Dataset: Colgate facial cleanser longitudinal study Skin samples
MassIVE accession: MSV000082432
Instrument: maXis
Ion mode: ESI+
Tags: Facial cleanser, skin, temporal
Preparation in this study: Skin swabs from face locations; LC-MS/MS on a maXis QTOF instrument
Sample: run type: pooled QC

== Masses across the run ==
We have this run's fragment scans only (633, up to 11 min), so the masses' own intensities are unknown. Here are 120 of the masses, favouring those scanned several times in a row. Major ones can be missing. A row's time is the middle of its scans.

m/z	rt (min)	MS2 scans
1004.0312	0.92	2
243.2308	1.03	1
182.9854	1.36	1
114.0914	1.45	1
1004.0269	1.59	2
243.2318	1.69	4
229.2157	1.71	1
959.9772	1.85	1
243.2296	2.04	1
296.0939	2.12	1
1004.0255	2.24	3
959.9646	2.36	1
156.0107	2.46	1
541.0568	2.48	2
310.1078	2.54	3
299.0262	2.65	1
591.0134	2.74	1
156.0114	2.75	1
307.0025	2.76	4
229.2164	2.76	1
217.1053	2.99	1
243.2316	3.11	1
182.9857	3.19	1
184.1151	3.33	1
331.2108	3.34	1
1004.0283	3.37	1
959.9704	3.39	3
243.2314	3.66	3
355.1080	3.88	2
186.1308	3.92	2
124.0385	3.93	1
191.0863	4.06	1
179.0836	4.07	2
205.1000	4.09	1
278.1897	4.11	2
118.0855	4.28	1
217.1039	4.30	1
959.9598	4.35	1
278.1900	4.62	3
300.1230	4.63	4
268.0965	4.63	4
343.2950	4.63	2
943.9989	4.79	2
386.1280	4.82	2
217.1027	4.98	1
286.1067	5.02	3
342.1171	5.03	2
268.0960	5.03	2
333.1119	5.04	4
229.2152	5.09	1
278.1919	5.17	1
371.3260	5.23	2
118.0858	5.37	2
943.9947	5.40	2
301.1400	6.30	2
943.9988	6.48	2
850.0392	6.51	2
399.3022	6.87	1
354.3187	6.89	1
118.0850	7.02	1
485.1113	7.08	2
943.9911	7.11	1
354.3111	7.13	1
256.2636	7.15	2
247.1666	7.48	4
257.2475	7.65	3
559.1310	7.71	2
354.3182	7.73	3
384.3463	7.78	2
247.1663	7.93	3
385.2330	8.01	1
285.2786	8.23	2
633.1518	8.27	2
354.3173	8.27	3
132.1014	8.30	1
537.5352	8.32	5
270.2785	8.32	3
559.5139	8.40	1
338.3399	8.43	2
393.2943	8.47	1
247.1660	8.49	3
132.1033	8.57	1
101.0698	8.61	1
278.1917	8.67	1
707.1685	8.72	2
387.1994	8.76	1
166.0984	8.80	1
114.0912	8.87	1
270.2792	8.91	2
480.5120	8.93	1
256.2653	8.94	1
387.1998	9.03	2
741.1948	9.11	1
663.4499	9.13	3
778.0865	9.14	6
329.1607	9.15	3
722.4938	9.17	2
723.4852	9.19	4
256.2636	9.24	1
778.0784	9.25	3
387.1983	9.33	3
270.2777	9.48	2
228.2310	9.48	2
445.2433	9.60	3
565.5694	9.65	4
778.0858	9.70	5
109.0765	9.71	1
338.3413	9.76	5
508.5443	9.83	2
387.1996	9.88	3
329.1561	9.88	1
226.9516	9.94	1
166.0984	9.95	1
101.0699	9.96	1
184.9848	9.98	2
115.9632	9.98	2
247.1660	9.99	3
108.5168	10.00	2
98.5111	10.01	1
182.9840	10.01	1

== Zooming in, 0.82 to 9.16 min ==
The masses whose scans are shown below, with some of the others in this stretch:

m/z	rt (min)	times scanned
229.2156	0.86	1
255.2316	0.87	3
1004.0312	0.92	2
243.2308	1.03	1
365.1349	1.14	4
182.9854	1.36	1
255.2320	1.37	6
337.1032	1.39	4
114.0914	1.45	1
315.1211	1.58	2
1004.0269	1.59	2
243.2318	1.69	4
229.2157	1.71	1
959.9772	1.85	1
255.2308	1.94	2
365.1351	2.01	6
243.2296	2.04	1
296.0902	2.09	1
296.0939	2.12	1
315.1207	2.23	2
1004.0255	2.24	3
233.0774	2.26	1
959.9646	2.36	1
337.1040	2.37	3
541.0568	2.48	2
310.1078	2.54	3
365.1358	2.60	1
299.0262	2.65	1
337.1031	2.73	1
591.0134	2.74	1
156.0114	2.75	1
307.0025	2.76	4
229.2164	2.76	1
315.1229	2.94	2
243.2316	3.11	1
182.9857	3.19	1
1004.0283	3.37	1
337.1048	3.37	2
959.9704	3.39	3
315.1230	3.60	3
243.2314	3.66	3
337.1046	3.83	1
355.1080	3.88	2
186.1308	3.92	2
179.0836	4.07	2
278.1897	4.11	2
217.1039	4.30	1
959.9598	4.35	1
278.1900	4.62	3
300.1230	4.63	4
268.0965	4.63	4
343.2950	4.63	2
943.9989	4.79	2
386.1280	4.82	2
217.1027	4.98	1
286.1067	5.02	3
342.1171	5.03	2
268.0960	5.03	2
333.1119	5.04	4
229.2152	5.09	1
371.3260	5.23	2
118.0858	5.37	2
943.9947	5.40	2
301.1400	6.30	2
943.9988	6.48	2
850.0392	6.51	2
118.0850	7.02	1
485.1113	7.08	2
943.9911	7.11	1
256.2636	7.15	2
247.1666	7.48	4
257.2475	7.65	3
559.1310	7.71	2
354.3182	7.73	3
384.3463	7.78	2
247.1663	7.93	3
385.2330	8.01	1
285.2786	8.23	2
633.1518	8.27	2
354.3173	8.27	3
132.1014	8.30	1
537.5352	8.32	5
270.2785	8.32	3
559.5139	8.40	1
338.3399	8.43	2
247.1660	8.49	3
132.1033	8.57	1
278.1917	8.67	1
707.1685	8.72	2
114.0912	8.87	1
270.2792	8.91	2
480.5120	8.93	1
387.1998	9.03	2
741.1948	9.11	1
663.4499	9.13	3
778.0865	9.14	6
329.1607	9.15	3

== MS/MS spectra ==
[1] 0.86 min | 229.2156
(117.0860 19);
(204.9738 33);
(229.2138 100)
Best ion formula, uncertain: C14H29O2+. A better scan would help confirm this.

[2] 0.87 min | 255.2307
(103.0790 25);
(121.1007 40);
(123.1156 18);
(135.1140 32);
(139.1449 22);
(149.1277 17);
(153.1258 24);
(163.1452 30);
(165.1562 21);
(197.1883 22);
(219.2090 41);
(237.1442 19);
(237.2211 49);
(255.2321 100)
Neutral losses: H2O to 237.2211, 2 H2O to 219.2090. Ranked ion formulas (unconfirmed): C16H31O2+, score 0.87. If C16H31O2+: peaks explained: 237.2211 C16H29O+, 219.2090 C16H27+, 197.1883 C13H25O+, 153.1258 C10H17O+, 123.1156 C9H15+, 121.1007 C9H13+.

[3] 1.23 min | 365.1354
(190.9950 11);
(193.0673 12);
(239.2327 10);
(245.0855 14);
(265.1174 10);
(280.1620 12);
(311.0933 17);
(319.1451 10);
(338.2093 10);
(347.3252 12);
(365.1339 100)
Best ion formula, uncertain: C20H22NaO5+. This ion alone may not settle the call.

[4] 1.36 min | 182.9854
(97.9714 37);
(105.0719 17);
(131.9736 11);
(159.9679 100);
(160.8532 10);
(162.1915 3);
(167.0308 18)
Reads as inorganic or metal-containing ion.

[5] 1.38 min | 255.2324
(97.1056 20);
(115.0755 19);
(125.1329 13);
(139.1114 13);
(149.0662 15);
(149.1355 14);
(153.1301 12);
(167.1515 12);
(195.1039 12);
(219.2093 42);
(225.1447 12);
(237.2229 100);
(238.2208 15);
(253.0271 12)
Ion C16H31O2+, likely [M+H]+ of C16H30O2; structure open.
Peaks: 115.0755 = C6H11O2+ loss of C10H20 | 125.1329 = C9H17+ loss of C7H14O2 | 139.1114 = C9H15O+ loss of C7H16O | 219.2093 = C16H27+ loss of 2 H2O | 237.2229 = C16H29O+ loss of H2O

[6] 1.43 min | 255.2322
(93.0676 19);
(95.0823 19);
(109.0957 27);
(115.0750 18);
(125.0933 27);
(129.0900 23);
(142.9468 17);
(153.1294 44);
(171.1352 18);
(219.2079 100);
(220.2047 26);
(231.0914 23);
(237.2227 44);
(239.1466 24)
The ion is C16H31O2+. Some main peaks are unassigned, so the spectrum may be mixed.

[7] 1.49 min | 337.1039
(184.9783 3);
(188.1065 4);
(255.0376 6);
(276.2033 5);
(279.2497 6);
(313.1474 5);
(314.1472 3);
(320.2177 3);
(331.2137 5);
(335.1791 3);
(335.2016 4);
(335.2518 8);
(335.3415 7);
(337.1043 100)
Best ion formula, uncertain: C18H18NaO5+. This ion alone may not settle the call.

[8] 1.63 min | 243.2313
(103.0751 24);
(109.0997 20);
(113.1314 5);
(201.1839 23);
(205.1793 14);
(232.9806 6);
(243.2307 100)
Ion C15H31O2+, likely [M+H]+ of C15H30O2; structure open. Likely class: Fatty Acyls.
Possible structures for C15H30O2 [M+H]+ (probability): 0.43 Methyl tetradecanoate, CCCCCCCCCCCCCC(=O)OC | 0.10 propionyl dodecanoate, CCCCCCCCCCCC(=O)OCCC | 0.05 8-methylnonyl pentanoate, CCCCC(=O)OCCCCCCCC(C)C | 0.03 Tridecyl acetate, CCCCCCCCCCCCCOC(C)=O | 0.39 other
Peaks: 103.0751 = C5H11O2+ loss of C10H20 | 109.0997 = C8H13+ | 113.1314 = C8H17+ loss of C7H14O2 | 201.1839 = C12H25O2+ loss of C3H6 | 243.2307 = C15H31O2+ (precursor)

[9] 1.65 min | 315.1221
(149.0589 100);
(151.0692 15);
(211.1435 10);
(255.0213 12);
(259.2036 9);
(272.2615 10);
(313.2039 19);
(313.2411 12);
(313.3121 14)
Best ion formula, uncertain: C18H19O5+.
Possible structures for C18H18O5 [M+H]+ (probability): 0.13 Diethylene glycol dibenzoate, O=C(OCCOCCOC(=O)c1ccccc1)c1ccccc1 | 0.87 other
Peaks: 149.0589 = C9H9O2+ loss of C9H10O3

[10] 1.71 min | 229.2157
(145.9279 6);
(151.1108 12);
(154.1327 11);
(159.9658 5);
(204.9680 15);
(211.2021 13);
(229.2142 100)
Best ion formula, uncertain: C14H29O2+. A better scan would help confirm this.

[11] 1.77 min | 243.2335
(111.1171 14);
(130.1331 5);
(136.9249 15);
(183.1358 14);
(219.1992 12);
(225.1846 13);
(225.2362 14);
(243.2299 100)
Best ion formula, uncertain: C15H31O2+. A better scan would help confirm this.

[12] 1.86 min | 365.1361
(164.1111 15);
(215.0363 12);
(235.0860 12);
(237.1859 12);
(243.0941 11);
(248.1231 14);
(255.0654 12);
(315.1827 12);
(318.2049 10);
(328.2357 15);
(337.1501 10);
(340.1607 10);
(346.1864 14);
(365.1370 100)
Best ion formula, uncertain: C20H22NaO5+. This ion alone may not settle the call. Some main peaks are unassigned, so the spectrum may be mixed.

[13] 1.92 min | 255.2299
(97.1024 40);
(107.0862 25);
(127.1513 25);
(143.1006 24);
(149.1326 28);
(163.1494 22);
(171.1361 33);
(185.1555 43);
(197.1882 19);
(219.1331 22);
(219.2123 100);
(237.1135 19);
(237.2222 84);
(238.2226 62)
Ion C16H31O2+, likely [M+H]+ of C16H30O2; structure open.

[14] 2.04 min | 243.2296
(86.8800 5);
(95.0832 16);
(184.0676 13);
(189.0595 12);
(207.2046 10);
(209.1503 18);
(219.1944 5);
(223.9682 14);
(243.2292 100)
Best ion formula, uncertain: C15H31O2+. A better scan would help confirm this.

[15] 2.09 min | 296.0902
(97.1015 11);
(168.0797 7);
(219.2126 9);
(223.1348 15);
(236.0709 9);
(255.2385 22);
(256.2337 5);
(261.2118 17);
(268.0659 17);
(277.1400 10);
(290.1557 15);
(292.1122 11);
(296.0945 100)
Neutral losses: C2H4O2 to 236.0709. By mass alone: 97.1015 C7H13+.

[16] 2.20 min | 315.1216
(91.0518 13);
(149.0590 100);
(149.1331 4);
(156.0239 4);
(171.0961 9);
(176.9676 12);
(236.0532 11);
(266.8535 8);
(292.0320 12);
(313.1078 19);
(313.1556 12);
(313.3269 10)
Ion C18H19O5+, likely [M+H]+ of C18H18O5; structure open.
Possible structures for C18H18O5 [M+H]+ (probability): 0.11 Diethylene glycol dibenzoate, O=C(OCCOCCOC(=O)c1ccccc1)c1ccccc1 | 0.89 other
Peaks: 149.0590 = C9H9O2+ loss of C9H10O3

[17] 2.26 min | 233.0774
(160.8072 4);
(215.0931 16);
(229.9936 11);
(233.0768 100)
Best ion formula, uncertain: C11H14NaO4+. This ion alone may not settle the call.

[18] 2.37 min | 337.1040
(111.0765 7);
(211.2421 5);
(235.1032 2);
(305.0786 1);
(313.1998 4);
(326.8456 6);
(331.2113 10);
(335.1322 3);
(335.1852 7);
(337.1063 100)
The ion is C18H18NaO5+. This ion alone may not settle the call.

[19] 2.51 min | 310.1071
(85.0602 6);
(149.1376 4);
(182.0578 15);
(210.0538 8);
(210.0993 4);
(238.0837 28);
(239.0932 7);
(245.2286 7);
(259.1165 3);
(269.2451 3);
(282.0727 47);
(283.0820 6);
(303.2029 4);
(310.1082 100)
Best ion formula, uncertain: C18H16NO4+. A better scan would help confirm this.

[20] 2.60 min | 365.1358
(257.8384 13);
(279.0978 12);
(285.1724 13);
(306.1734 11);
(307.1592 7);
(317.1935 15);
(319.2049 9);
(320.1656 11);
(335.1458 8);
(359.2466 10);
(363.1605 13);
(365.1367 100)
Best ion formula, uncertain: C20H22NaO5+. This ion alone may not settle the call.

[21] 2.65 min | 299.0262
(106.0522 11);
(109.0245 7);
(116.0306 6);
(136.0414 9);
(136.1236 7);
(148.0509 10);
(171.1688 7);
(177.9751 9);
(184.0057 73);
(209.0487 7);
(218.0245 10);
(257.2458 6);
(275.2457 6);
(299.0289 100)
Ion C10H11N4O3S2+, likely [M+H]+ of C10H10N4O3S2; structure open. Likely class: Benzene and substituted derivatives.
Peaks: 148.0509 = C7H6N3O+ loss of C3H5NO2S2 | 184.0057 = C7H6NO3S+ loss of C3H5N3S | 209.0487 = C8H9N4OS+ loss of C2H2O2S | 299.0289 = C10H11N4O3S2+ (precursor)

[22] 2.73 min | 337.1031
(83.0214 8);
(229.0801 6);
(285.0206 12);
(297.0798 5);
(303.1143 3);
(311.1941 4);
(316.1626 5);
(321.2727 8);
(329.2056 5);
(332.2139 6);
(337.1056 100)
Best ion formula, uncertain: C18H18NaO5+. This ion alone may not settle the call.

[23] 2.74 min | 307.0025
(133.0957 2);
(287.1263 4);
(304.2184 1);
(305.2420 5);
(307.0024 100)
Best ion formula, uncertain: C10H9ClN4NaO2S+. This ion alone may not settle the call.

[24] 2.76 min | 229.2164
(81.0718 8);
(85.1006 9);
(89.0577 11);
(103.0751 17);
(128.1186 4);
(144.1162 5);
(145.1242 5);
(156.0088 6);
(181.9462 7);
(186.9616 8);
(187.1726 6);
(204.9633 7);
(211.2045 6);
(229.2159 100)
Ion C14H29O2+, likely [M+H]+ of C14H28O2; structure open.

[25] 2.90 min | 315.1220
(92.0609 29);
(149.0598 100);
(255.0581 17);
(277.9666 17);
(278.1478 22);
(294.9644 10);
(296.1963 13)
Best ion formula, uncertain: C18H19O5+.
Possible structures for C18H18O5 [M+H]+ (probability): 0.14 Diethylene glycol dibenzoate, O=C(OCCOCCOC(=O)c1ccccc1)c1ccccc1 | 0.86 other
Peaks: 149.0598 = C9H9O2+ loss of C9H10O3

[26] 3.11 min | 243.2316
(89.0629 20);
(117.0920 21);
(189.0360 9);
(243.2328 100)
Ion C15H31O2+, likely [M+H]+ of C15H30O2; structure open.

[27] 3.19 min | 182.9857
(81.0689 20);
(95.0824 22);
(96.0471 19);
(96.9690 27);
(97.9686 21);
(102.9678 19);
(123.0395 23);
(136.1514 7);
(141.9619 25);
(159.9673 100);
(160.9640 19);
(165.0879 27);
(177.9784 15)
Reads as inorganic or metal-containing ion. A better scan would help confirm this.

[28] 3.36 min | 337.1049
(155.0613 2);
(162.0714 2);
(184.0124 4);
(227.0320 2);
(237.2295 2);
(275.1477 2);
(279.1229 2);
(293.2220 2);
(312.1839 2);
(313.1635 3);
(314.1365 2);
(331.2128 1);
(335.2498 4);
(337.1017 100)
Best ion formula, uncertain: C18H18NaO5+. This ion alone may not settle the call.

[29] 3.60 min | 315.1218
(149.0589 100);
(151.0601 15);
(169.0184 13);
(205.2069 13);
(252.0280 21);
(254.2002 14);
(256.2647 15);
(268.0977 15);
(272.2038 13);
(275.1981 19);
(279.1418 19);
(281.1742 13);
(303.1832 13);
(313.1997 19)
Best ion formula, uncertain: C18H19O5+. Some main peaks are unassigned, so the spectrum may be mixed.

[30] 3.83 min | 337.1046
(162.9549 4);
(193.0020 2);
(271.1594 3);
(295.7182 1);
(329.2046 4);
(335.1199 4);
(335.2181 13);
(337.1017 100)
Best ion formula, uncertain: C18H18NaO5+. This ion alone may not settle the call.

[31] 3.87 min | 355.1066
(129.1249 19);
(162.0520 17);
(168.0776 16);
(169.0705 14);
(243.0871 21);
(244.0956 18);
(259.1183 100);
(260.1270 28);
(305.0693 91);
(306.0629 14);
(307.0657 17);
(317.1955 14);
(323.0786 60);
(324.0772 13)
Ion C14H19N4O5S+, likely [M+H]+ of C14H18N4O5S; structure open. A better scan would help confirm this.
Peaks: 169.0705 = C6H9N4O2+ loss of C8H10O3S | 243.0871 = C12H11N4O2+ | 259.1183 = C13H15N4O2+ loss of CH4O3S | 305.0693 = C13H13N4O3S+ | 323.0786 = C13H15N4O4S+ loss of CH4O

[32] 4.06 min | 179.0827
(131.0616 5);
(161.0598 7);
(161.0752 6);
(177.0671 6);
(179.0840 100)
Best ion formula, uncertain: C7H16O3P+.

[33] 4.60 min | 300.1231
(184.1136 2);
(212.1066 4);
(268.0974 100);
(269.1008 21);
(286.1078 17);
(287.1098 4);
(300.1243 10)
Ion C17H18NO4+, likely [M+H]+ of C17H17NO4; structure open. Likely class: Coumarins and derivatives.
Possible structures for C17H17NO4 [M+H]+ (probability): 0.20 COC(=O)c1cc2cc3c4c(c2oc1=O)CCCN4CCC3 (in silico) | 0.80 other
Peaks: 212.1066 = C14H14NO+ loss of C3H4O3 | 268.0974 = C16H14NO3+ loss of CH4O | 286.1078 = C16H16NO4+ loss of CH2 | 300.1243 = C17H18NO4+ (precursor)

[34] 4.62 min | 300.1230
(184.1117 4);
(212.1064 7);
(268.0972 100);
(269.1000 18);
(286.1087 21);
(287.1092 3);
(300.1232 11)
Ion C17H18NO4+, likely [M+H]+ of C17H17NO4; structure open. Likely class: Coumarins and derivatives.
Possible structures for C17H17NO4 [M+H]+ (probability): 0.20 COC(=O)c1cc2cc3c4c(c2oc1=O)CCCN4CCC3 (in silico) | 0.80 other
Peaks: 184.1117 = C13H14N+ loss of C4H4O4 | 212.1064 = C14H14NO+ loss of C3H4O3 | 268.0972 = C16H14NO3+ loss of CH4O | 286.1087 = C16H16NO4+ loss of CH2 | 300.1232 = C17H18NO4+ (precursor)

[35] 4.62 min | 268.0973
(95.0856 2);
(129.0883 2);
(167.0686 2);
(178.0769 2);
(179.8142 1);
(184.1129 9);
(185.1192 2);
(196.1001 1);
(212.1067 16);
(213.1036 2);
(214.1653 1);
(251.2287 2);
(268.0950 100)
The ion is C16H14NO3+.
Peaks: 184.1129 = C13H14N+ loss of C3O3 | 212.1067 = C14H14NO+ loss of C2O2 | 268.0950 = C16H14NO3+ (precursor)

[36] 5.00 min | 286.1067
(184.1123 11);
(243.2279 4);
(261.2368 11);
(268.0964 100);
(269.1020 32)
Ion C16H16NO4+, likely [M+H]+ of C16H15NO4; structure open.
Possible structures for C16H15NO4 [M+H]+ (probability): 0.16 Coumarin 343, O=C(O)c1cc2cc3c4c(c2oc1=O)CCCN4CCC3 | 0.84 other
Peaks: 184.1123 = C13H14N+ loss of C3H2O4 | 268.0964 = C16H14NO3+ loss of H2O

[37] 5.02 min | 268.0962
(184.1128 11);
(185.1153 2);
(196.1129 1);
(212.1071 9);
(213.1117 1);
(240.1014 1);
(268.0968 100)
Elutes with scan 36, and the two masses fit one molecule, C16H15NO4, as [M+H]+ there and [M+H-H2O]+ here. The ion is then C16H14NO3+.
Peaks: 184.1128 = C13H14N+ loss of C3O3 | 196.1129 = C14H14N+ loss of C2O3 | 212.1071 = C14H14NO+ loss of C2O2 | 240.1014 = C15H14NO2+ loss of CO | 268.0968 = C16H14NO3+ (precursor)

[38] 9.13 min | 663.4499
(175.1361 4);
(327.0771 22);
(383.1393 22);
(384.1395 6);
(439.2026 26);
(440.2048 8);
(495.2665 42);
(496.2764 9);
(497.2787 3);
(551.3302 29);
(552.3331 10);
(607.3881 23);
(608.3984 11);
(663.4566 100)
Level 2: Tris(2,4-di-tert-butylphenyl)phosphate | C42H63O4P | [M+H]+ | CC(C)(C)c1ccc(OP(=O)(Oc2ccc(C(C)(C)C)cc2C(C)(C)C)Oc2ccc(C(C)(C)C)cc2C(C)(C)C)c(C(C)(C)C)c1. Belongs to Organic phosphoric acids and derivatives.
Peaks: 327.0771 = C18H16O4P+ | 383.1393 = C22H24O4P+ | 439.2026 = C26H32O4P+ | 495.2665 = C30H40O4P+ loss of C12H24 | 551.3302 = C34H48O4P+ loss of C8H16 | 607.3881 = C38H56O4P+ loss of C4H8 | 663.4566 = C42H64O4P+ (precursor)

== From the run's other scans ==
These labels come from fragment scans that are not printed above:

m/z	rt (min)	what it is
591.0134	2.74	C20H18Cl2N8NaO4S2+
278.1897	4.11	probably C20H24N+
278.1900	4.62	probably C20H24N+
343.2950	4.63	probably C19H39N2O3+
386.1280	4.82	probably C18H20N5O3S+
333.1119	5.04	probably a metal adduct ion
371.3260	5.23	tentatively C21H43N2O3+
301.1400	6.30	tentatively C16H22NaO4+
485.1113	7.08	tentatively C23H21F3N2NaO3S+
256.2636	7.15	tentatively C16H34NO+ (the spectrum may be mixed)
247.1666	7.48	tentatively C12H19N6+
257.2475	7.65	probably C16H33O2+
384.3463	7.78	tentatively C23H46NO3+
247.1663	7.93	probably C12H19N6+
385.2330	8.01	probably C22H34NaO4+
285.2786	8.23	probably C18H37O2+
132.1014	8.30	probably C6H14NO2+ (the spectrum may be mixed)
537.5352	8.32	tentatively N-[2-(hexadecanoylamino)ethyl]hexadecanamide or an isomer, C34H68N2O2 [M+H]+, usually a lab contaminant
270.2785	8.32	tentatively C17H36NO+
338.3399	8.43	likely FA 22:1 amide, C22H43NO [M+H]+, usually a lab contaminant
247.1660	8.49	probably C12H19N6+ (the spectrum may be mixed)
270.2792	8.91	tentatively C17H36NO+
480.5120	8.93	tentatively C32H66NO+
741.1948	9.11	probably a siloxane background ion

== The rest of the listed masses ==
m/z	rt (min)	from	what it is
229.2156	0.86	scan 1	tentatively C14H29O2+
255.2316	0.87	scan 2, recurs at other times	not assigned (perhaps background, or a peak's tail)
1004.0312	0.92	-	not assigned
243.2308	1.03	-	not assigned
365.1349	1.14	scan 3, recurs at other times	tentatively C20H22NaO5+ (perhaps background, or a peak's tail)
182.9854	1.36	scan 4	probably an inorganic or metal-containing ion
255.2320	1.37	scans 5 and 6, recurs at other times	probably C16H30O2 [M+H]+ (perhaps background, or a peak's tail)
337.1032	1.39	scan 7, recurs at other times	tentatively C18H18NaO5+ (perhaps background, or a peak's tail)
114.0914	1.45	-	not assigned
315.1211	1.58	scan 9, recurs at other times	tentatively C18H19O5+ (perhaps background, or a peak's tail)
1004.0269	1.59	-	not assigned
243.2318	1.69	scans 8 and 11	probably C15H30O2 [M+H]+
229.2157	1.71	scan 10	tentatively C14H29O2+
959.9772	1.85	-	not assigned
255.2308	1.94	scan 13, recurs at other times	probably C16H30O2 [M+H]+ (perhaps background, or a peak's tail)
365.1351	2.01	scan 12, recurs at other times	tentatively C20H22NaO5+ (the spectrum may be mixed) (perhaps background, or a peak's tail)
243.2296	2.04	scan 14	tentatively C15H31O2+
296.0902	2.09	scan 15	not assigned
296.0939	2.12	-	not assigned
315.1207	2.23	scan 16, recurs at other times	probably C18H18O5 [M+H]+ (perhaps background, or a peak's tail)
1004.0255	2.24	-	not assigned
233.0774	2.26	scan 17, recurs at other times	tentatively C11H14NaO4+ (perhaps background, or a peak's tail)
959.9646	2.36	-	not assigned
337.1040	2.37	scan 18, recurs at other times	probably C18H18NaO5+ (perhaps background, or a peak's tail)
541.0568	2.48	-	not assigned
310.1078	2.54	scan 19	tentatively C18H16NO4+
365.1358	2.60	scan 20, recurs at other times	tentatively C20H22NaO5+ (perhaps background, or a peak's tail)
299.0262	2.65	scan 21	probably C10H10N4O3S2 [M+H]+
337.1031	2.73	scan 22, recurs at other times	tentatively C18H18NaO5+ (perhaps background, or a peak's tail)
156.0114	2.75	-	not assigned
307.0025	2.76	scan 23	tentatively C10H9ClN4NaO2S+
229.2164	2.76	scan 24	probably C14H28O2 [M+H]+
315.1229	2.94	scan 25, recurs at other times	tentatively C18H19O5+ (perhaps background, or a peak's tail)
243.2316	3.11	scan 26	probably C15H30O2 [M+H]+
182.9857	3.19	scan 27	probably an inorganic or metal-containing ion
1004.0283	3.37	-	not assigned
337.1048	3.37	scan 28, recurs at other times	tentatively C18H18NaO5+ (perhaps background, or a peak's tail)
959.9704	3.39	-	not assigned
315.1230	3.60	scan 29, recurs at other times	tentatively C18H19O5+ (the spectrum may be mixed) (perhaps background, or a peak's tail)
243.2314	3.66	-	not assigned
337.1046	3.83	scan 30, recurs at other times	tentatively C18H18NaO5+ (perhaps background, or a peak's tail)
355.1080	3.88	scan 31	probably C14H18N4O5S [M+H]+
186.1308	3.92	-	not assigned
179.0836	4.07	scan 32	tentatively C7H16O3P+
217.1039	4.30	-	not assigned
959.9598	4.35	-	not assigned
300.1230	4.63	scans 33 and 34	probably C17H17NO4 [M+H]+
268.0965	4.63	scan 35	C16H14NO3+
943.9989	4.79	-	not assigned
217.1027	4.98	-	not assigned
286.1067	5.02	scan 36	probably C16H15NO4 [M+H]+
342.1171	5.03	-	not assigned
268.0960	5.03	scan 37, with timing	probably [M+H-H2O]+ of the molecule that gives 286.1067 (C16H15NO4)
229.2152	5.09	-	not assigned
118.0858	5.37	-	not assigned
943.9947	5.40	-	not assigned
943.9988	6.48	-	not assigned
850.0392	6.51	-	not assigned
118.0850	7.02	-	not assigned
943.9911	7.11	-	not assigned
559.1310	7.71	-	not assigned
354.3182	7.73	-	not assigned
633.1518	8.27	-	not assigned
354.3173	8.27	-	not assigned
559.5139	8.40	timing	probably [M+Na]+ of the molecule that gives 537.5352 (tentatively N-[2-(hexadecanoylamino)ethyl]hexadecanamide or an isomer), usually a lab contaminant
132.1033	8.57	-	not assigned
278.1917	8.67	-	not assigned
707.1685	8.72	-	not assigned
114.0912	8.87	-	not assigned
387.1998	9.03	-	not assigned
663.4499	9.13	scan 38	putatively Tris(2,4-di-tert-butylphenyl)phosphate, C42H63O4P [M+H]+, usually a lab contaminant
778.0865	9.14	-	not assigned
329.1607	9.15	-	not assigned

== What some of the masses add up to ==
- At 5.02 min, 2 masses probably come from one molecule, C16H15NO4: 286.1067 [M+H]+ and 268.0960 [M+H-H2O]+.
- At 8.32 min, 2 masses probably come from one molecule, tentatively N-[2-(hexadecanoylamino)ethyl]hexadecanamide or an isomer (C34H68N2O2), usually a lab contaminant: 537.5352 [M+H]+ and 559.5139 [M+Na]+.